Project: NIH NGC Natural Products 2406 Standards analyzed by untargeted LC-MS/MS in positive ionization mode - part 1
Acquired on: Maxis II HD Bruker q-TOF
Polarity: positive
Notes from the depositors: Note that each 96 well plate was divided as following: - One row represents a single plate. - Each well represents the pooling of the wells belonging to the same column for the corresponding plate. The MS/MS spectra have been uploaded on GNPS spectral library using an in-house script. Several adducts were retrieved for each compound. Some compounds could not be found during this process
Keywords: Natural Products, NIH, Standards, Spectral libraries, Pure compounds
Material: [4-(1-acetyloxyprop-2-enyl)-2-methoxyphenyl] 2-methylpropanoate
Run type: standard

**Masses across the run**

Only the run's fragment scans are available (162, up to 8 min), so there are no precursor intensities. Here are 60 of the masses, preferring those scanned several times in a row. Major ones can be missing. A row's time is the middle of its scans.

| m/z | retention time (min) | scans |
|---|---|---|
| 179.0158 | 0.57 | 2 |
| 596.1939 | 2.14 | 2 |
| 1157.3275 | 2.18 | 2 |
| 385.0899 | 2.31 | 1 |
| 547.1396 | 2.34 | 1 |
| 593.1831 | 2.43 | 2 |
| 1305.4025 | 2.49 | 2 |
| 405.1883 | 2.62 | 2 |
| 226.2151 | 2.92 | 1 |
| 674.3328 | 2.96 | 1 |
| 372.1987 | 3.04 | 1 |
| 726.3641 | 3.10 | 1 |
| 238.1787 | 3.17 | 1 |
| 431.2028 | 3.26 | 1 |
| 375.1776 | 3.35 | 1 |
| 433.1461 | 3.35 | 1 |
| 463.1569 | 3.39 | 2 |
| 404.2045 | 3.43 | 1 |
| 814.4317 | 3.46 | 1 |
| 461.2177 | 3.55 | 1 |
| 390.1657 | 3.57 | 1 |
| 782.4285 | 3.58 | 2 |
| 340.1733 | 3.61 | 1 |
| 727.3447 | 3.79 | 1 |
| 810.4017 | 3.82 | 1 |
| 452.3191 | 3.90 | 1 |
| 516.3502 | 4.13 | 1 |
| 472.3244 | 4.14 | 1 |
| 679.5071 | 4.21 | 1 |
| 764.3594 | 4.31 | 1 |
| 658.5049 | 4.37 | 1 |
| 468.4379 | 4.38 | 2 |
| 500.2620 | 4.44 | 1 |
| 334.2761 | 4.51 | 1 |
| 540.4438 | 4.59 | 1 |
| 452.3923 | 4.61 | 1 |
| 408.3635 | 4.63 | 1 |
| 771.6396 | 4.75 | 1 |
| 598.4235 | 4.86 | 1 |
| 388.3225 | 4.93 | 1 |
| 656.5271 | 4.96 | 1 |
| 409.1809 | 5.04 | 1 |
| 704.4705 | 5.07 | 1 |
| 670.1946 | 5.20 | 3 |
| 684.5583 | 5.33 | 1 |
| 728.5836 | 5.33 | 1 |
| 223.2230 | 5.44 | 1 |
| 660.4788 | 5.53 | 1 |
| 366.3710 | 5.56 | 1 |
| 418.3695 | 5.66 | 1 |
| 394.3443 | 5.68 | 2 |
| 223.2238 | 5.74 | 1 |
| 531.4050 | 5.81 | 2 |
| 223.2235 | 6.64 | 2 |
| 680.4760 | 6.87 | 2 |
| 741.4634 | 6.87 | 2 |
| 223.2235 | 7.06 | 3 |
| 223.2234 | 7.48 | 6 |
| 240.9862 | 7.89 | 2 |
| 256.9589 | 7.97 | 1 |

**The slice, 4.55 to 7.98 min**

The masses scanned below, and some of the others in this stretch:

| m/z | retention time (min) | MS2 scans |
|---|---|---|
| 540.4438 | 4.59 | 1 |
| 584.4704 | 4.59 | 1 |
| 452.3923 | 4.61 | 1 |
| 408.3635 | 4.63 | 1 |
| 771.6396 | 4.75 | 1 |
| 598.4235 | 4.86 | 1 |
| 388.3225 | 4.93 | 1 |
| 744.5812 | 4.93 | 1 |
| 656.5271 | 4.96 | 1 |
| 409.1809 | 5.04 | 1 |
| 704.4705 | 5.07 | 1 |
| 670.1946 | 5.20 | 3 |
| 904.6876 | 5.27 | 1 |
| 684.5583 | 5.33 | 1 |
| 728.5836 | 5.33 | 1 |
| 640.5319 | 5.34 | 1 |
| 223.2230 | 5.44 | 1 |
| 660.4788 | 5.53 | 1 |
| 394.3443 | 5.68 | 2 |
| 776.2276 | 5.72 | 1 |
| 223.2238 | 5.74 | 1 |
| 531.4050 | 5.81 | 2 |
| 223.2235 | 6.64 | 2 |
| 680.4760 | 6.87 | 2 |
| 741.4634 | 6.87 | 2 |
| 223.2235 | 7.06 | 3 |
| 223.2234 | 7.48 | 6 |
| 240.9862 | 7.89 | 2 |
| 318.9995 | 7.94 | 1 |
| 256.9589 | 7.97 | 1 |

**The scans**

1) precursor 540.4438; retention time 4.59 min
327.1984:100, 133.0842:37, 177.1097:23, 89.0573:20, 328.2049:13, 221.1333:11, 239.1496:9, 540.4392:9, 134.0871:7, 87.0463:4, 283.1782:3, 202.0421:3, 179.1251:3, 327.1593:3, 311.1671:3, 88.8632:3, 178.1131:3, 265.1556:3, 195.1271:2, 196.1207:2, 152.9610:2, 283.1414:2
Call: Tentatively CCCCCCCCCCCCCCOCCOCCOCCOCCOCCOCCOCCO or a related isomer (C28H58O8, [M+NH4]+). (p = 0.55). Class: Organooxygen compounds.
Assigned peaks:
327.1984: C14H31O8+
239.1496: C10H23O6+

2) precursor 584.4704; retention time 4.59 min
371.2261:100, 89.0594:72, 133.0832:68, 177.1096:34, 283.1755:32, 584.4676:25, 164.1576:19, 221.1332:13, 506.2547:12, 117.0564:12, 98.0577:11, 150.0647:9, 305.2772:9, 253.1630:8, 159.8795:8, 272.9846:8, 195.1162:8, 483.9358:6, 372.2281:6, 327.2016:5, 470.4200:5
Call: Tentatively CCCCCCCCCCCCCCOCCOCCOCCOCCOCCOCCOCCOCCO or a related isomer (C30H62O9, [M+NH4]+). (p = 0.54). Class: Organooxygen compounds.
Assigned peaks:
584.4676: C30H66NO9+ (precursor)
470.4200: C28H56NO4+
371.2261: C16H35O9+
327.2016: C14H31O8+
283.1755: C12H27O7+
253.1630: C11H25O6+
221.1332: C17H17+
195.1162: C15H15+
117.0564: C5H9O3+
89.0594: C4H9O2+

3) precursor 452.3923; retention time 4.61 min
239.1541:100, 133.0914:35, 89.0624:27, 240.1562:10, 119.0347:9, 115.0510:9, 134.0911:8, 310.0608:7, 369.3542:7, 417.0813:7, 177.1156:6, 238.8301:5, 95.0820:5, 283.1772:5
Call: Best ion formula, uncertain: C24H54NO6+. This scan alone may not settle the call. Much of the strong signal is not assigned to this ion.

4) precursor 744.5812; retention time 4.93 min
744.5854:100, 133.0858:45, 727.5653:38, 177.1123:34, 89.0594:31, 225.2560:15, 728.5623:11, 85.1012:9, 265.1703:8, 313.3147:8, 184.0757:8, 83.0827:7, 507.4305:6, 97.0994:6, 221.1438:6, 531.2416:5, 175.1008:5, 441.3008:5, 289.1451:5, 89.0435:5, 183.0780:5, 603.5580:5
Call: Best ion formula, uncertain: C38H82NO12+. (p = 0.58).
Assigned peaks:
744.5854: C38H82NO12+ (precursor)
727.5653: C38H79O12+
603.5580: C36H75O6+
507.4305: C28H59O7+
441.3008: C21H45O9+
289.1451: C17H21O4+
225.2560: C16H33+
184.0757: C12H10NO+
177.1123: C8H17O4+
133.0858: C6H13O3+
97.0994: C7H13+
89.0594: C4H9O2+
85.1012: C6H13+

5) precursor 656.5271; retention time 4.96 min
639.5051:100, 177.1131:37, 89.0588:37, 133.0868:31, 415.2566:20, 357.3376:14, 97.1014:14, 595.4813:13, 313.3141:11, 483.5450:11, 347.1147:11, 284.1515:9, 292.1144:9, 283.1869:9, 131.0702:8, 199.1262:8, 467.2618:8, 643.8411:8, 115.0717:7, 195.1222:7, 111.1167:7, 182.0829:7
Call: Best ion formula, uncertain: C41H70NO5+. This scan alone may not settle the call. (p = 0.75).
Assigned peaks:
639.5051: C41H67O5+
357.3376: C22H45O3+
284.1515: C14H22NO5+
195.1222: C8H19O5+
182.0829: C9H12NO3+
131.0702: C6H11O3+
111.1167: C8H15+
97.1014: C7H13+

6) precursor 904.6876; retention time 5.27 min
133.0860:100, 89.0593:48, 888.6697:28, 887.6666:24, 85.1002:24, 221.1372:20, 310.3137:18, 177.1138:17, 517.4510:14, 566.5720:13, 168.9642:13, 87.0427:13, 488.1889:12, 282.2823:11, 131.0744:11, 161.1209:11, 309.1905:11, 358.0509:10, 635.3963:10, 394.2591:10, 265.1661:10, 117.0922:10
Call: Best ion formula, uncertain: C46H98NO15+. (p = 0.56).
Assigned peaks:
888.6697: C45H94NO15+
887.6666: C46H95O15+
394.2591: C22H36NO5+
310.3137: C20H40NO+
309.1905: C14H29O7+
282.2823: C18H36NO+
265.1661: C12H25O6+
221.1372: C10H21O5+
177.1138: C8H17O4+
133.0860: C6H13O3+
117.0922: C6H13O2+
89.0593: C4H9O2+
87.0427: C4H7O2+
85.1002: C6H13+

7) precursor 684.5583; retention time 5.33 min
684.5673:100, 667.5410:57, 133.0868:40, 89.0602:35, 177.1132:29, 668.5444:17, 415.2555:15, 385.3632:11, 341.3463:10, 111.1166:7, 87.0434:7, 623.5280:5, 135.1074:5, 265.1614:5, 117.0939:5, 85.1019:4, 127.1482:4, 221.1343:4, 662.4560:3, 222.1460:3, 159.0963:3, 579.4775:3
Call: Tentatively CCCCCCCCCCCCCCCCCCOCCOCCOCCOCCOCCOCCOCCOCCOCCO or a related isomer (C36H74O10, [M+NH4]+). (p = 0.51). Class: Organooxygen compounds.
Assigned peaks:
684.5673: C36H78NO10+ (precursor)
667.5410: C36H75O10+
579.4775: C32H67O8+
415.2555: C18H39O10+
221.1343: C17H17+
127.1482: C9H19+
111.1166: C8H15+
87.0434: C4H7O2+
85.1019: C6H13+
Ranked candidates for C36H74O10 [M+NH4]+:
CCCCCCCCCCCCCCCCCCOCCOCCOCCOCCOCCOCCOCCOCCOCCO: 41%
something else: 59%

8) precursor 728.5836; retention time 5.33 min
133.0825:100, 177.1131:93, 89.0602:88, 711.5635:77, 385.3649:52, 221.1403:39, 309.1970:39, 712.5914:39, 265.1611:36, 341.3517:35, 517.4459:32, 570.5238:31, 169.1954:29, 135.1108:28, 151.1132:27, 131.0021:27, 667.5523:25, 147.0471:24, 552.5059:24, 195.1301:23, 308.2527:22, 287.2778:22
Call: Best ion formula, uncertain: C38H82NO11+. This scan alone may not settle the call. (p = 0.72).
Assigned peaks:
711.5635: C38H79O11+
385.3649: C24H49O3+
265.1611: C19H21O+
169.1954: C12H25+
151.1132: C10H15O+

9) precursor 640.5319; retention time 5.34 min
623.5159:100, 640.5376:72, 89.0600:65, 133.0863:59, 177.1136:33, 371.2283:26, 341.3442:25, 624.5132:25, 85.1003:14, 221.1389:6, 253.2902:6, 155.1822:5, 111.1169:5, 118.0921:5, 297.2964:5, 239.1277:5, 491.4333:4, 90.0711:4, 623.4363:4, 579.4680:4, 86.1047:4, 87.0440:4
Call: C34H74NO9+; most likely C34H70O9 as [M+NH4]+. No structure assigned. (p = 0.94).
Assigned peaks:
640.5376: C34H74NO9+ (precursor)
623.5159: C34H71O9+
491.4333: C28H59O6+
371.2283: C16H35O9+
341.3442: C22H45O2+
253.2902: C18H37+
239.1277: C13H19O4+
111.1169: C8H15+
85.1003: C6H13+
Ranked candidates for C34H70O9 [M+NH4]+:
CCCCCCCCCCCCCCCCCCOCCOCCOCCOCCOCCOCCOCCOCCO: 43%
something else: 57%

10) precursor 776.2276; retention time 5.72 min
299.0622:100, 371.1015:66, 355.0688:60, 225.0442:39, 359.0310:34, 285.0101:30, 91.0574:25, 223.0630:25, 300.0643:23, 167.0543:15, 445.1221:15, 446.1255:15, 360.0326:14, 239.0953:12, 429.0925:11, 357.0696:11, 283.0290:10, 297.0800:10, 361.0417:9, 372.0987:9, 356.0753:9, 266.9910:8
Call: Likely siloxane background ion. (p = 0.95)

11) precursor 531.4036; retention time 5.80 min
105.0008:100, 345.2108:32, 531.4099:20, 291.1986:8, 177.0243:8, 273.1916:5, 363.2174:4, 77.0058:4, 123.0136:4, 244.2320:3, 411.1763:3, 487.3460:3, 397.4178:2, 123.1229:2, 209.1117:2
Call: C30H59O5S+; most likely C30H58O5S as [M+H]+. No structure assigned. (p = 0.95).
Assigned peaks:
531.4099: C30H59O5S+ (precursor)
363.2174: C18H35O5S+
345.2108: C18H33O4S+
105.0008: C3H5O2S+
Ranked candidates for C30H58O5S [M+H]+:
Didodecyl 3,3'-sulphinylbispropionate, CCCCCCCCCCCCOC(=O)CC[S+]([O-])CCC(=O)OCCCCCCCCCCCC: 44%
CCCCCCCCCCCCOC(=O)CCSCCC(=O)OCCCCCCC(O)CCCCC: 4%
CCCCCCCCCCCCOC(=O)CCSCC(O)C(=O)OCCCCCCCCCCCC: 3%
CCCCCCCCCCCCOC(=O)CCSCCC(=O)OCCCCCCCCCCCCO (in silico): 3%
something else: 46%

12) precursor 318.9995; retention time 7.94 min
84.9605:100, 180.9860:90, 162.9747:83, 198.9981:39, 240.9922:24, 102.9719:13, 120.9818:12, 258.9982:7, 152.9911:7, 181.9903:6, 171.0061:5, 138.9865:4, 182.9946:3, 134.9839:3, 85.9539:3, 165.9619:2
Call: Likely inorganic or metal-containing ion. (p = 0.80)

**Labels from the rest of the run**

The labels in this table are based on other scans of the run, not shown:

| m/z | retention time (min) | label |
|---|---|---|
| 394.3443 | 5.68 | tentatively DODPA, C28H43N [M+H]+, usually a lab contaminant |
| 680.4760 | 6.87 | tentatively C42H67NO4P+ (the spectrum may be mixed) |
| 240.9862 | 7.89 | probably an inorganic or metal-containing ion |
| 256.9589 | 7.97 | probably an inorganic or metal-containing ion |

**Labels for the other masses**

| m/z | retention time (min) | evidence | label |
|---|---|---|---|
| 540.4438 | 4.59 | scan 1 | tentatively CCCCCCCCCCCCCCOCCOCCOCCOCCOCCOCCOCCO or an isomer, C28H58O8 [M+NH4]+, usually a lab contaminant |
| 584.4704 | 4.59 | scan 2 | tentatively CCCCCCCCCCCCCCOCCOCCOCCOCCOCCOCCOCCOCCO or an isomer, C30H62O9 [M+NH4]+, usually a lab contaminant |
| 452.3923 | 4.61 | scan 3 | tentatively C24H54NO6+ (the spectrum may be mixed) |
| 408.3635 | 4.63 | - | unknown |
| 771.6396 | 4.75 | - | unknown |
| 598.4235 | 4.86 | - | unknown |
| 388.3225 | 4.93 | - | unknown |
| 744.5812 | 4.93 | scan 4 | tentatively C38H82NO12+ |
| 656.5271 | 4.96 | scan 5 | tentatively C41H70NO5+ |
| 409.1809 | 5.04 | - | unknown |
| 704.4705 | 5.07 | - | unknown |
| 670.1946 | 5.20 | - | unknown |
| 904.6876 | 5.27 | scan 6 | tentatively C46H98NO15+ |
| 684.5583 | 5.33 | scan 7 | tentatively CCCCCCCCCCCCCCCCCCOCCOCCOCCOCCOCCOCCOCCOCCOCCO or an isomer, C36H74O10 [M+NH4]+, usually a lab contaminant |
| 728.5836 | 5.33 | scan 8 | tentatively C38H82NO11+ |
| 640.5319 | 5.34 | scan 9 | probably C34H70O9 [M+NH4]+ |
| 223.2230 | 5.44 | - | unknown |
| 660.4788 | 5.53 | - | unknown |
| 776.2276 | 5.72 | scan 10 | probably a siloxane background ion |
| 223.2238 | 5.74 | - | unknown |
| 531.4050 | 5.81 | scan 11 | probably C30H58O5S [M+H]+ |
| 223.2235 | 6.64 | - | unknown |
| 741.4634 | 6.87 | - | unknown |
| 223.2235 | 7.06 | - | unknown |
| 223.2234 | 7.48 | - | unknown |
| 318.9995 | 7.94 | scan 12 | probably an inorganic or metal-containing ion |